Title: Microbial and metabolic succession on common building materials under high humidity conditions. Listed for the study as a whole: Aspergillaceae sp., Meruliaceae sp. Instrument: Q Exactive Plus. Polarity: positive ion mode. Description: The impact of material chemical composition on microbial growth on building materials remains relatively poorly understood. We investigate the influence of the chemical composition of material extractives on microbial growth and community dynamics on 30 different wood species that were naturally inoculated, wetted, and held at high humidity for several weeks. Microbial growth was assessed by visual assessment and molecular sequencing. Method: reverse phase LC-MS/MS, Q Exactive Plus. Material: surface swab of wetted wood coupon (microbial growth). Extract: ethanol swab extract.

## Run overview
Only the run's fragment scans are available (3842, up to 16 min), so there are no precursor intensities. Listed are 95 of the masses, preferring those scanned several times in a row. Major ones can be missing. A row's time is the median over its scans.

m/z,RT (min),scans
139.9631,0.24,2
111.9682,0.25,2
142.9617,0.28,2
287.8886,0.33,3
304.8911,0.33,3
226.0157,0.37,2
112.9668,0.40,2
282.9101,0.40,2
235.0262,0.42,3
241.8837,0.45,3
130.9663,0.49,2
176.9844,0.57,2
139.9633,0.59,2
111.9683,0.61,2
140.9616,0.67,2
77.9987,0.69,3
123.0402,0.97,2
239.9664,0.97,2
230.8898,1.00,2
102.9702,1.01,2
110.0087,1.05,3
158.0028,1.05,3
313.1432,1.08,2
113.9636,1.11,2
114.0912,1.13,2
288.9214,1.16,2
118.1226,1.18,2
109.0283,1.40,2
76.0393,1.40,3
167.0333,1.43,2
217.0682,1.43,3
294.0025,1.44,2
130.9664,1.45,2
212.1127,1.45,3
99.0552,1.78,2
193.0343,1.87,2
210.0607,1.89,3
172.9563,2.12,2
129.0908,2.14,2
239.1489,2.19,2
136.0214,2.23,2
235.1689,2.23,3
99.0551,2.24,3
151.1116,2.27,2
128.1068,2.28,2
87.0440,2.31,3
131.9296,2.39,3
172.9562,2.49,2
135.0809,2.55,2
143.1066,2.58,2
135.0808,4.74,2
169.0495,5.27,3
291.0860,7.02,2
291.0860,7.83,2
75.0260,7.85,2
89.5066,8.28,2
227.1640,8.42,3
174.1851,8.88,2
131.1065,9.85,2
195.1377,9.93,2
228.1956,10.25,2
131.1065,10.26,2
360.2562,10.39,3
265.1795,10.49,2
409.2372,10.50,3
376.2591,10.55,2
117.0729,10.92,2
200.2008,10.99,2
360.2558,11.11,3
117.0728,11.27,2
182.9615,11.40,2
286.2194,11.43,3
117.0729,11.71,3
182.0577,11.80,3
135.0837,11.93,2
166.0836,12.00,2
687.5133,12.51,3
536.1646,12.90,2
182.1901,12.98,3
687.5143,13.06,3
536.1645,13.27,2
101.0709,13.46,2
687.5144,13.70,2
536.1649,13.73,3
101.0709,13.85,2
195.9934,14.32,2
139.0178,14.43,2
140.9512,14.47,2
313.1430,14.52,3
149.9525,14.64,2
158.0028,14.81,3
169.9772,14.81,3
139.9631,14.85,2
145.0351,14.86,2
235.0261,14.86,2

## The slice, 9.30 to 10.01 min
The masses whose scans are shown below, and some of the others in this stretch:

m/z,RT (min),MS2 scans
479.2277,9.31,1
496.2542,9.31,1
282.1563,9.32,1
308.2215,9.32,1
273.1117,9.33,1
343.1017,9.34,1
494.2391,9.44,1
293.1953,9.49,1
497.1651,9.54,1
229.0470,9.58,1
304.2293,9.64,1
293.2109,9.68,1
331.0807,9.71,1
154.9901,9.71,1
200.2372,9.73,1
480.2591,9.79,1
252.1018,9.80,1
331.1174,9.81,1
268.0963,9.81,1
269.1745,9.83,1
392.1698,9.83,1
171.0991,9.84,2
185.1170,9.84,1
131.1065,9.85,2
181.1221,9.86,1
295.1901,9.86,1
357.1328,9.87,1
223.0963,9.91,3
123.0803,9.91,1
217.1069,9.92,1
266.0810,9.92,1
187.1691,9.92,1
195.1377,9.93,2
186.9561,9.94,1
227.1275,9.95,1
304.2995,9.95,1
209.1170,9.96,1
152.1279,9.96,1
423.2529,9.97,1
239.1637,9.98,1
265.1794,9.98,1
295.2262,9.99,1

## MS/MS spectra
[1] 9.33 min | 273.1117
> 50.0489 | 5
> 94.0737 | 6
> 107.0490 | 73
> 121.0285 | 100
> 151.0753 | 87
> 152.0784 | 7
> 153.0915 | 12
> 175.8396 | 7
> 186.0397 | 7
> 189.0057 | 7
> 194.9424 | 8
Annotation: C16H17O4+; most likely C16H16O4 as [M+H]+. No structure assigned. Likely class: Stilbenes.
Fragment ions:
  153.0915 C9H13O2+ (C7H4O2 lost)
  151.0753 C9H11O2+ (C7H6O2 lost)
  121.0285 C7H5O2+ (C9H12O2 lost)
  107.0490 C7H7O+ (C9H10O3 lost)

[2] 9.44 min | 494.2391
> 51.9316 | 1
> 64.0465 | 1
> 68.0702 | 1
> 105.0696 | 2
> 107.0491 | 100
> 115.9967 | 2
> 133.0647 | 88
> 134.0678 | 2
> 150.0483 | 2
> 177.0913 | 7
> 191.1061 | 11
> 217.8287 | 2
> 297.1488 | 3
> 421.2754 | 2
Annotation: Putatively 1,7-bis(4-hydroxyphenyl)-5-[(2R,3R,4S,5S,6R)-3,4,5-trihydroxy-6-(hydroxymethyl)oxan-2-yl]oxyheptan-3-one (C25H32O9, [M+NH4]+): O=C(CCc1ccc(O)cc1)CC(CCc1ccc(O)cc1)OC1OC(CO)C(O)C(O)C1O Regioisomers cannot be ruled out by MS2. Class: Phenylpropanoids and polyketides > Diarylheptanoids.
Fragment ions:
  297.1488 C19H21O3+ (C6H15NO6 lost)
  191.1061 C12H15O2+
  177.0913 C11H13O2+
  133.0647 C9H9O+
  107.0491 C7H7O+

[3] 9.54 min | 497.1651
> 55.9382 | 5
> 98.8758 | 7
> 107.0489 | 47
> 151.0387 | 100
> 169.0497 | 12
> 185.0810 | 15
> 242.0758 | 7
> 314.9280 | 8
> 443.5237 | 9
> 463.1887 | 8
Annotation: Ion formula probably C23H29O12+.
Possible structures for C23H28O12 [M+H]+ (probability):
  0.27 COc1cc(C(=O)OCC2OC(Oc3cc(OC)c(OC)c(OC)c3)C(O)C(O)C2O)ccc1O
  0.73 none of these
Fragment ions:
  185.0810 C9H13O4+
  169.0497 C8H9O4+
  151.0387 C8H7O3+
  107.0489 C7H7O+

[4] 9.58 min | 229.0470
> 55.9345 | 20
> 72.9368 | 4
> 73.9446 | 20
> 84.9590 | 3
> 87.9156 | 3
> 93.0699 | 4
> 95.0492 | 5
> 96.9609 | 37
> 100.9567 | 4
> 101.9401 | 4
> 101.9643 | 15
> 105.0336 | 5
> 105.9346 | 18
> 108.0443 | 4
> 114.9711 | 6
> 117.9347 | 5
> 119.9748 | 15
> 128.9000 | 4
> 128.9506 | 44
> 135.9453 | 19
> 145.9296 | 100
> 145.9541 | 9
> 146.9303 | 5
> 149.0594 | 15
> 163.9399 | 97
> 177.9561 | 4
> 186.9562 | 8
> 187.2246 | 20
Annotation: Reads as inorganic or metal-containing ion.

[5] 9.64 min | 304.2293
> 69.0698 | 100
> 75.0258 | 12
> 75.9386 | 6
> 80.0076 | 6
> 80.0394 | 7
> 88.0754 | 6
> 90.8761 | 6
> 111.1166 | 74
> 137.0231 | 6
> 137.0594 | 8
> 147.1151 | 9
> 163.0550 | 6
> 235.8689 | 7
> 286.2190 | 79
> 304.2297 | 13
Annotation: Mass differences fit H2O to 286.2190. Formula candidates: C16H34NO2S+ 0.56. If right, neutral C16H33NO2S, [M+H]+. Assuming C16H34NO2S+: fragment formulas: 286.2190 C16H32NOS+, 111.1166 C8H15+, 88.0754 C4H10NO+, 75.0258 C3H7S+, 69.0698 C5H9+. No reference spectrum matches.

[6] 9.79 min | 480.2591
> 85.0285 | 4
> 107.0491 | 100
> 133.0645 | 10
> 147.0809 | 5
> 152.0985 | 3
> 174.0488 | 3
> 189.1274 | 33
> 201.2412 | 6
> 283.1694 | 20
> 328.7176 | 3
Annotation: Level 2: 2-[1,7-bis(4-hydroxyphenyl)heptan-3-yloxy]-6-(hydroxymethyl)oxane-3,4,5-triol | C25H34O8 | [M+NH4]+ | OCC1OC(OC(CCCCc2ccc(O)cc2)CCc2ccc(O)cc2)C(O)C(O)C1O Isomers are not excluded. Compound class: Diarylheptanoids.
Fragment ions:
  283.1694 C19H23O2+ (C6H15NO6 lost)
  189.1274 C13H17O+
  147.0809 C10H11O+
  133.0645 C9H9O+
  107.0491 C7H7O+
  85.0285 C4H5O2+

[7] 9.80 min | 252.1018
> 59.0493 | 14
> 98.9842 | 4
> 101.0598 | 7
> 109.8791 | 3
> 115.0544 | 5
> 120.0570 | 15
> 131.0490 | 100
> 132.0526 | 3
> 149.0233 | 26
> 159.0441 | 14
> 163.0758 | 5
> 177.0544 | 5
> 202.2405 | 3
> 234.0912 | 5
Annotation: Ion formula probably C16H14NO2+.
Fragment ions:
  234.0912 C16H12NO+ (H2O lost)
  163.0758 C10H11O2+ (C6H3N lost)
  159.0441 C10H7O2+ (C6H7N lost)
  131.0490 C9H7O+ (C7H7NO lost)
  120.0570 C8H8O+•
  115.0544 C9H7+ (C7H7NO2 lost)
  59.0493 C3H7O+ (C13H7NO lost)

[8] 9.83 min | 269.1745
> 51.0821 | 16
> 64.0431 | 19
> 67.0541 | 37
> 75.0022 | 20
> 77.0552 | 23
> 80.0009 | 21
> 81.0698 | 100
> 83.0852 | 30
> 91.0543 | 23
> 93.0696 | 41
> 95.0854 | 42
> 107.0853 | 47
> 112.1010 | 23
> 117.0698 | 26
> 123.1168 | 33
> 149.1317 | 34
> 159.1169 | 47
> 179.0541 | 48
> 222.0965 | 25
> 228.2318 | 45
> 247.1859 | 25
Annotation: The ion is C15H25O4+.
Fragment ions:
  159.1169 C12H15+
  149.1317 C11H17+ (C4H8O4 lost)
  123.1168 C9H15+ (C6H10O4 lost)
  117.0698 C9H9+
  107.0853 C8H11+ (C7H14O4 lost)
  95.0854 C7H11+ (C8H14O4 lost)
  93.0696 C7H9+ (C8H16O4 lost)
  91.0543 C7H7+ (C8H18O4 lost)
  83.0852 C6H11+ (C9H14O4 lost)
  81.0698 C6H9+ (C9H16O4 lost)
  67.0541 C5H7+

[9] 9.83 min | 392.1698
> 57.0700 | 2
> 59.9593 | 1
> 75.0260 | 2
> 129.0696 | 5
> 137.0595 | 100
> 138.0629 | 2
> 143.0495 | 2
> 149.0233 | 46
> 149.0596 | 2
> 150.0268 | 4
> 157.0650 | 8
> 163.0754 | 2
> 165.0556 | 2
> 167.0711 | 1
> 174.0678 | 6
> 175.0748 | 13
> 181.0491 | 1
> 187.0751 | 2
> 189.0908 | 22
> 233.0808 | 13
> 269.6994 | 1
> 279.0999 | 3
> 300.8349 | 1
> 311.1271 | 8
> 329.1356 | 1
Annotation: Tentative: Nortrachelogenin (C20H22O7, [M+NH4]+), COc1cc(CC2COC(=O)C2(O)Cc2ccc(O)c(OC)c2)ccc1O, or a close isomer. Belongs to Lignans, neolignans and related compounds / Furanoid lignans.
Fragment ions:
  311.1271 C19H19O4+
  279.0999 C18H15O3+
  233.0808 C13H13O4+ (C7H13NO3 lost)
  189.0908 C12H13O2+
  187.0751 C12H11O2+
  175.0748 C11H11O2+
  163.0754 C10H11O2+
  157.0650 C11H9O+
  149.0596 C9H9O2+
  143.0495 C10H7O+
  137.0595 C8H9O2+
  129.0696 C10H9+

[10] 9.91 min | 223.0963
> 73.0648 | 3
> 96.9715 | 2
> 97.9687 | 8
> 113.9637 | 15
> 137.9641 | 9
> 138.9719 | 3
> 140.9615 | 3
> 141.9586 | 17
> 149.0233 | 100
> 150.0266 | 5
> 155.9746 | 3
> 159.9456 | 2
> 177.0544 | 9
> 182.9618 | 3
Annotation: Tentatively Diethyl phthalate, CCOC(=O)c1ccccc1C(=O)OCC (C12H14O4, [M+H]+). Likely class: Benzene and substituted derivatives.
Possible structures for C12H14O4 [M+H]+ (probability):
  0.63 Diethyl phthalate, CCOC(=O)c1ccccc1C(=O)OCC
  0.37 none of these
Fragment ions:
  177.0544 C10H9O3+ (C2H6O lost)
  149.0233 C8H5O3+ (C4H10O lost)

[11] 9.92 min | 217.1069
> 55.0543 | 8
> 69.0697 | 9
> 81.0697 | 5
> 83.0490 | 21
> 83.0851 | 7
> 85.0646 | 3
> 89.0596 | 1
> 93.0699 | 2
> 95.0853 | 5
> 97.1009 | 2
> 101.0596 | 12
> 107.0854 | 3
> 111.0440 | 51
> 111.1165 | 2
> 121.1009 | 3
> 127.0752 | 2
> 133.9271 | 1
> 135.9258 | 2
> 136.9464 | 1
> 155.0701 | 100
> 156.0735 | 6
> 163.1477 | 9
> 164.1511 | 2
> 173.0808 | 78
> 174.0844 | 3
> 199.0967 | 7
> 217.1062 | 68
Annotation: Tentatively Lactone G (AA-DEG), O=C1CCCCC(=O)OCCOCCO1 or a related isomer (C10H16O5, [M+H]+).
Possible structures (probability):
  0.46 Lactone G (AA-DEG), O=C1CCCCC(=O)OCCOCCO1 as [M+H]+
  0.07 bis(2-hydroxyethyl) hexanedioate, O=C(CCCCC(=O)OCCO)OCCO as [M+H-H2O]+
  0.06 6-[2-(2-hydroxyethoxy)ethoxy]-6-oxohexanoic acid, O=C(O)CCCCC(=O)OCCOCCO as [M+H-H2O]+
  0.41 none of these
Fragment ions:
  217.1062 precursor
  199.0967 C10H15O4+ (H2O lost)
  173.0808 C8H13O4+ (C2H4O lost)
  155.0701 C8H11O3+ (C2H6O2 lost)
  111.0440 C6H7O2+ (C4H10O3 lost)
  101.0596 C5H9O2+ (C5H8O3 lost)
  95.0853 C7H11+ (C3H6O5 lost)
  83.0851 C6H11+ (C4H6O5 lost)
  83.0490 C5H7O+ (C5H10O4 lost)
  81.0697 C6H9+ (C4H8O5 lost)
  69.0697 C5H9+ (C5H8O5 lost)
  55.0543 C4H7+ (C6H10O5 lost)

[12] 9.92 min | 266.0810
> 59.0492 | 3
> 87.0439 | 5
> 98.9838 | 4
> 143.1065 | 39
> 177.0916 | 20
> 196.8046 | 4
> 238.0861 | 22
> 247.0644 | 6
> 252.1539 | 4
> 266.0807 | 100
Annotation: Mass differences fit CO to 238.0861. Fragments with one fitting formula: 87.0439 C4H7O2+, 59.0492 C3H7O+. No formula scored well. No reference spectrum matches.

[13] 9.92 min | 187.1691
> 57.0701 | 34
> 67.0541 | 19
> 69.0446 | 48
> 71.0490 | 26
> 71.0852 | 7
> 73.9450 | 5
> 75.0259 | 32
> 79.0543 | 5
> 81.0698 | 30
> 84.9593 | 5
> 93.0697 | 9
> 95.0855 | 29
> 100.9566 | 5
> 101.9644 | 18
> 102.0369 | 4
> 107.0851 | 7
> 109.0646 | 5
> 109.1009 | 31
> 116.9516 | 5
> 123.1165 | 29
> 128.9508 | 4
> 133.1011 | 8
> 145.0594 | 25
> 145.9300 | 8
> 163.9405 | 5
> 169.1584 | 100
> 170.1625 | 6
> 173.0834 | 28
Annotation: C11H23O2+; most likely C11H22O2 as [M+H]+. No structure assigned.
Fragment ions:
  169.1584 C11H21O+ (H2O lost)
  123.1165 C9H15+
  109.1009 C8H13+
  107.0851 C8H11+
  95.0855 C7H11+
  93.0697 C7H9+
  81.0698 C6H9+
  79.0543 C6H7+
  71.0852 C5H11+ (C6H12O2 lost)
  71.0490 C4H7O+ (C7H16O lost)
  67.0541 C5H7+
  57.0701 C4H9+ (C7H14O2 lost)

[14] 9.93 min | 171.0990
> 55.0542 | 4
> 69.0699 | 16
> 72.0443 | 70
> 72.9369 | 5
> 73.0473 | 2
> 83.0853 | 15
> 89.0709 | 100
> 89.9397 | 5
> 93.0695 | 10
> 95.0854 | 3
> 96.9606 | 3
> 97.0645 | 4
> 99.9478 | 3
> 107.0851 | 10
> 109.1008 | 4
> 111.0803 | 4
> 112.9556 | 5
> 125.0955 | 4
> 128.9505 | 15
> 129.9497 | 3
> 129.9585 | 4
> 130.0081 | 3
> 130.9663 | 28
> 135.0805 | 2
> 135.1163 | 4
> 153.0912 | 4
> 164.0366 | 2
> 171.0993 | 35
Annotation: Ion formula probably C7H16NaO3+. Another ion of the same compound would help confirm this.

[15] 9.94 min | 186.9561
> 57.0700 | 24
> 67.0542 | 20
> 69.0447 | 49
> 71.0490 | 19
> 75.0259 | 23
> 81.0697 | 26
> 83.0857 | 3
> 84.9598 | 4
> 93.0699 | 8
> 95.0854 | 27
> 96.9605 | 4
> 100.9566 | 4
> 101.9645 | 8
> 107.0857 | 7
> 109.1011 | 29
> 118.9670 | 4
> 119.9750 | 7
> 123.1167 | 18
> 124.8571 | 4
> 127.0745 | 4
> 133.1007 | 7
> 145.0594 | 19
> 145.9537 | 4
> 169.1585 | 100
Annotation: No formula scored well. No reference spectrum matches.

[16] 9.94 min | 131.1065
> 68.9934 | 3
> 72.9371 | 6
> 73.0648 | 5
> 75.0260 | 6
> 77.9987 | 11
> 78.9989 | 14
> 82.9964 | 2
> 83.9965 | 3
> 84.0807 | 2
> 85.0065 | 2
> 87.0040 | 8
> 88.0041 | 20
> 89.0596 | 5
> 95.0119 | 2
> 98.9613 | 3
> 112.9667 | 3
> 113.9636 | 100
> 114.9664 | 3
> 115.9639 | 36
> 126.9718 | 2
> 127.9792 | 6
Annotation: Ion formula probably C7H15O2+. Another ion of the same compound would help confirm this. Some main peaks are unassigned, so the spectrum may be mixed.

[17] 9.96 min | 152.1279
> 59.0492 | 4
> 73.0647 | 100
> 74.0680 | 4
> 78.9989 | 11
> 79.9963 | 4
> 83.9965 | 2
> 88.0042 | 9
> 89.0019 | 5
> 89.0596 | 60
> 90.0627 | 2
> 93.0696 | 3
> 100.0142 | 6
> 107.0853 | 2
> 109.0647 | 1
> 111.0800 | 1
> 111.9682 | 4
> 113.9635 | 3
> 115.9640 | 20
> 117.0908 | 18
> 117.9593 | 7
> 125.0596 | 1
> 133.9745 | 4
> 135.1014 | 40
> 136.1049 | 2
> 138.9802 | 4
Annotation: Tentatively 2-(2-Ethoxyethoxy)ethanol, CCOCCOCCO (C6H14O3, [M+NH4]+). Likely class: Organooxygen compounds.
Possible structures for C6H14O3 [M+NH4]+ (probability):
  0.67 2-(2-Ethoxyethoxy)ethanol, CCOCCOCCO
  0.33 none of these
Fragment ions:
  135.1014 C6H15O3+ (NH3 lost)
  117.0908 C6H13O2+ (H2O + NH3 lost)
  89.0596 C4H9O2+
  73.0647 C4H9O+

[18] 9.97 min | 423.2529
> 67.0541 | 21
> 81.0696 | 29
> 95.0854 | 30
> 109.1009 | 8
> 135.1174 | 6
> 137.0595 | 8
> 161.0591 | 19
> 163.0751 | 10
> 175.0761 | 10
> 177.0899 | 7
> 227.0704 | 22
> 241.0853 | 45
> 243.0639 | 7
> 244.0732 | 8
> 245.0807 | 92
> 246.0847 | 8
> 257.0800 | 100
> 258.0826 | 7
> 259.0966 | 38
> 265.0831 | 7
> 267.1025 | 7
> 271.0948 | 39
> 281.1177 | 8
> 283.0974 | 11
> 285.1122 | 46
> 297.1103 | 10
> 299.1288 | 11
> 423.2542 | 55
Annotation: C27H35O4+; most likely C27H34O4 as [M+H]+. No structure assigned.
Fragment ions:
  423.2542 precursor
  299.1288 C18H19O4+ (C9H16 lost)
  297.1103 C18H17O4+ (C9H18 lost)
  285.1122 C17H17O4+ (C10H18 lost)
  283.0974 C17H15O4+ (C10H20 lost)
  281.1177 C18H17O3+ (C9H18O lost)
  271.0948 C16H15O4+ (C11H20 lost)
  267.1025 C17H15O3+ (C10H20O lost)
  259.0966 C15H15O4+ (C12H20 lost)
  257.0800 C15H13O4+ (C12H22 lost)
  245.0807 C14H13O4+ (C13H22 lost)
  243.0639 C14H11O4+ (C13H24 lost)
  241.0853 C15H13O3+ (C12H22O lost)
  227.0704 C14H11O3+ (C13H24O lost)
  177.0899 C11H13O2+
  175.0761 C11H11O2+
  163.0751 C10H11O2+
  161.0591 C10H9O2+
  137.0595 C8H9O2+
  135.1174 C10H15+
  109.1009 C8H13+
  95.0854 C7H11+
  81.0696 C6H9+
  67.0541 C5H7+

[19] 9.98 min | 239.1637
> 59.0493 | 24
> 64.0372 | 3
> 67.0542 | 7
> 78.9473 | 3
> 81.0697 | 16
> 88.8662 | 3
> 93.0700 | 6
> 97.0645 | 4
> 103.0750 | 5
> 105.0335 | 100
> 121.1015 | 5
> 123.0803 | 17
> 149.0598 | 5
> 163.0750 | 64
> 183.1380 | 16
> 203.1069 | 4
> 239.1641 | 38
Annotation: C14H23O3+; most likely C14H22O3 as [M+H]+. No structure assigned.
Fragment ions:
  239.1641 precursor
  183.1380 C11H19O2+ (C3H4O lost)
  123.0803 C8H11O+ (C6H12O2 lost)
  121.1015 C9H13+ (C5H10O3 lost)
  105.0335 C7H5O+
  103.0750 C5H11O2+ (C9H12O lost)
  97.0645 C6H9O+ (C8H14O2 lost)
  93.0700 C7H9+ (C7H14O3 lost)
  81.0697 C6H9+ (C8H14O3 lost)
  67.0542 C5H7+ (C9H16O3 lost)
  59.0493 C3H7O+ (C11H16O2 lost)

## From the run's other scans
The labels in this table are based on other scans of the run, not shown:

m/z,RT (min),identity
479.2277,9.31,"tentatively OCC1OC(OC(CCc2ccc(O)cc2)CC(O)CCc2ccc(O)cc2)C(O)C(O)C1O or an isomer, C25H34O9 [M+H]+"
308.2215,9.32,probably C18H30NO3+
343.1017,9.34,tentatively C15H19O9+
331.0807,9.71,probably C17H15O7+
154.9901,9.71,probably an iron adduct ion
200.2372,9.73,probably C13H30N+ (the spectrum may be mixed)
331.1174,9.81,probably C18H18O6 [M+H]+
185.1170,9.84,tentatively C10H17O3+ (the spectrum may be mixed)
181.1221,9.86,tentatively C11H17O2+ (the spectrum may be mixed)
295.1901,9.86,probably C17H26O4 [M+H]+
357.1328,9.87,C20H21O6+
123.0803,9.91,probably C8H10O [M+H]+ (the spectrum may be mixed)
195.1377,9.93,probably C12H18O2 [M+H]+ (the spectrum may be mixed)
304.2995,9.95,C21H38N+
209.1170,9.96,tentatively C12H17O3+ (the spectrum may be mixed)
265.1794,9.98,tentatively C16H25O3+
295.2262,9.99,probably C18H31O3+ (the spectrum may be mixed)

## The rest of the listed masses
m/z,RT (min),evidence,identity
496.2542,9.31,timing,probably [M+NH4]+ of the molecule that gives 479.2277 (C25H34O9)
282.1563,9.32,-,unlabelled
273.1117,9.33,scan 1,probably C16H16O4 [M+H]+
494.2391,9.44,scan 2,"putatively 1,7-bis(4-hydroxyphenyl)-5-[(2R,3R,4S,5S,6R)-3,4,5-trihydroxy-6-(hydroxymethyl)oxan-2-yl]oxyheptan-3-one or an isomer, C25H32O9 [M+NH4]+"
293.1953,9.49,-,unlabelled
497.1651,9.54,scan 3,tentatively C23H29O12+
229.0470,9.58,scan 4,probably an inorganic or metal-containing ion
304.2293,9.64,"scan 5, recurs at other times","unlabelled (perhaps background, or a peak's tail)"
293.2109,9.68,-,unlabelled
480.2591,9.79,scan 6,"putatively 2-[1,7-bis(4-hydroxyphenyl)heptan-3-yloxy]-6-(hydroxymethyl)oxane-3,4,5-triol or an isomer, C25H34O8 [M+NH4]+"
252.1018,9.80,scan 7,tentatively C16H14NO2+
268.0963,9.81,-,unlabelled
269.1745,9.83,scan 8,C15H25O4+
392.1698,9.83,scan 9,"tentatively Nortrachelogenin or an isomer, C20H22O7 [M+NH4]+"
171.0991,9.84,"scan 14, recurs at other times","tentatively C7H16NaO3+ (perhaps background, or a peak's tail)"
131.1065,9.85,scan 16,tentatively C7H15O2+ (the spectrum may be mixed)
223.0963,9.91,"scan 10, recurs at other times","tentatively Diethyl phthalate, C12H14O4 [M+H]+, usually a lab contaminant (perhaps background, or a peak's tail)"
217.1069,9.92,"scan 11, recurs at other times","tentatively Lactone G (AA-DEG) or an isomer, C10H16O5 [M+H]+, usually a lab contaminant (perhaps background, or a peak's tail)"
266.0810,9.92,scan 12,unlabelled
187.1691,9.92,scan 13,probably C11H22O2 [M+H]+
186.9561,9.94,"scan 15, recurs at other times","unlabelled (perhaps background, or a peak's tail)"
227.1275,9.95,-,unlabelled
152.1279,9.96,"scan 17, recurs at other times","tentatively 2-(2-Ethoxyethoxy)ethanol, C6H14O3 [M+NH4]+, usually a lab contaminant (perhaps background, or a peak's tail)"
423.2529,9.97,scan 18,probably C27H34O4 [M+H]+
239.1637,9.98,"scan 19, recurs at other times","probably C14H22O3 [M+H]+ (perhaps background, or a peak's tail)"

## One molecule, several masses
- At 9.31 min, 2 masses probably come from one molecule, tentatively OCC1OC(OC(CCc2ccc(O)cc2)CC(O)CCc2ccc(O)cc2)C(O)C(O)C1O or an isomer (C25H34O9): 479.2277 [M+H]+ and 496.2542 [M+NH4]+.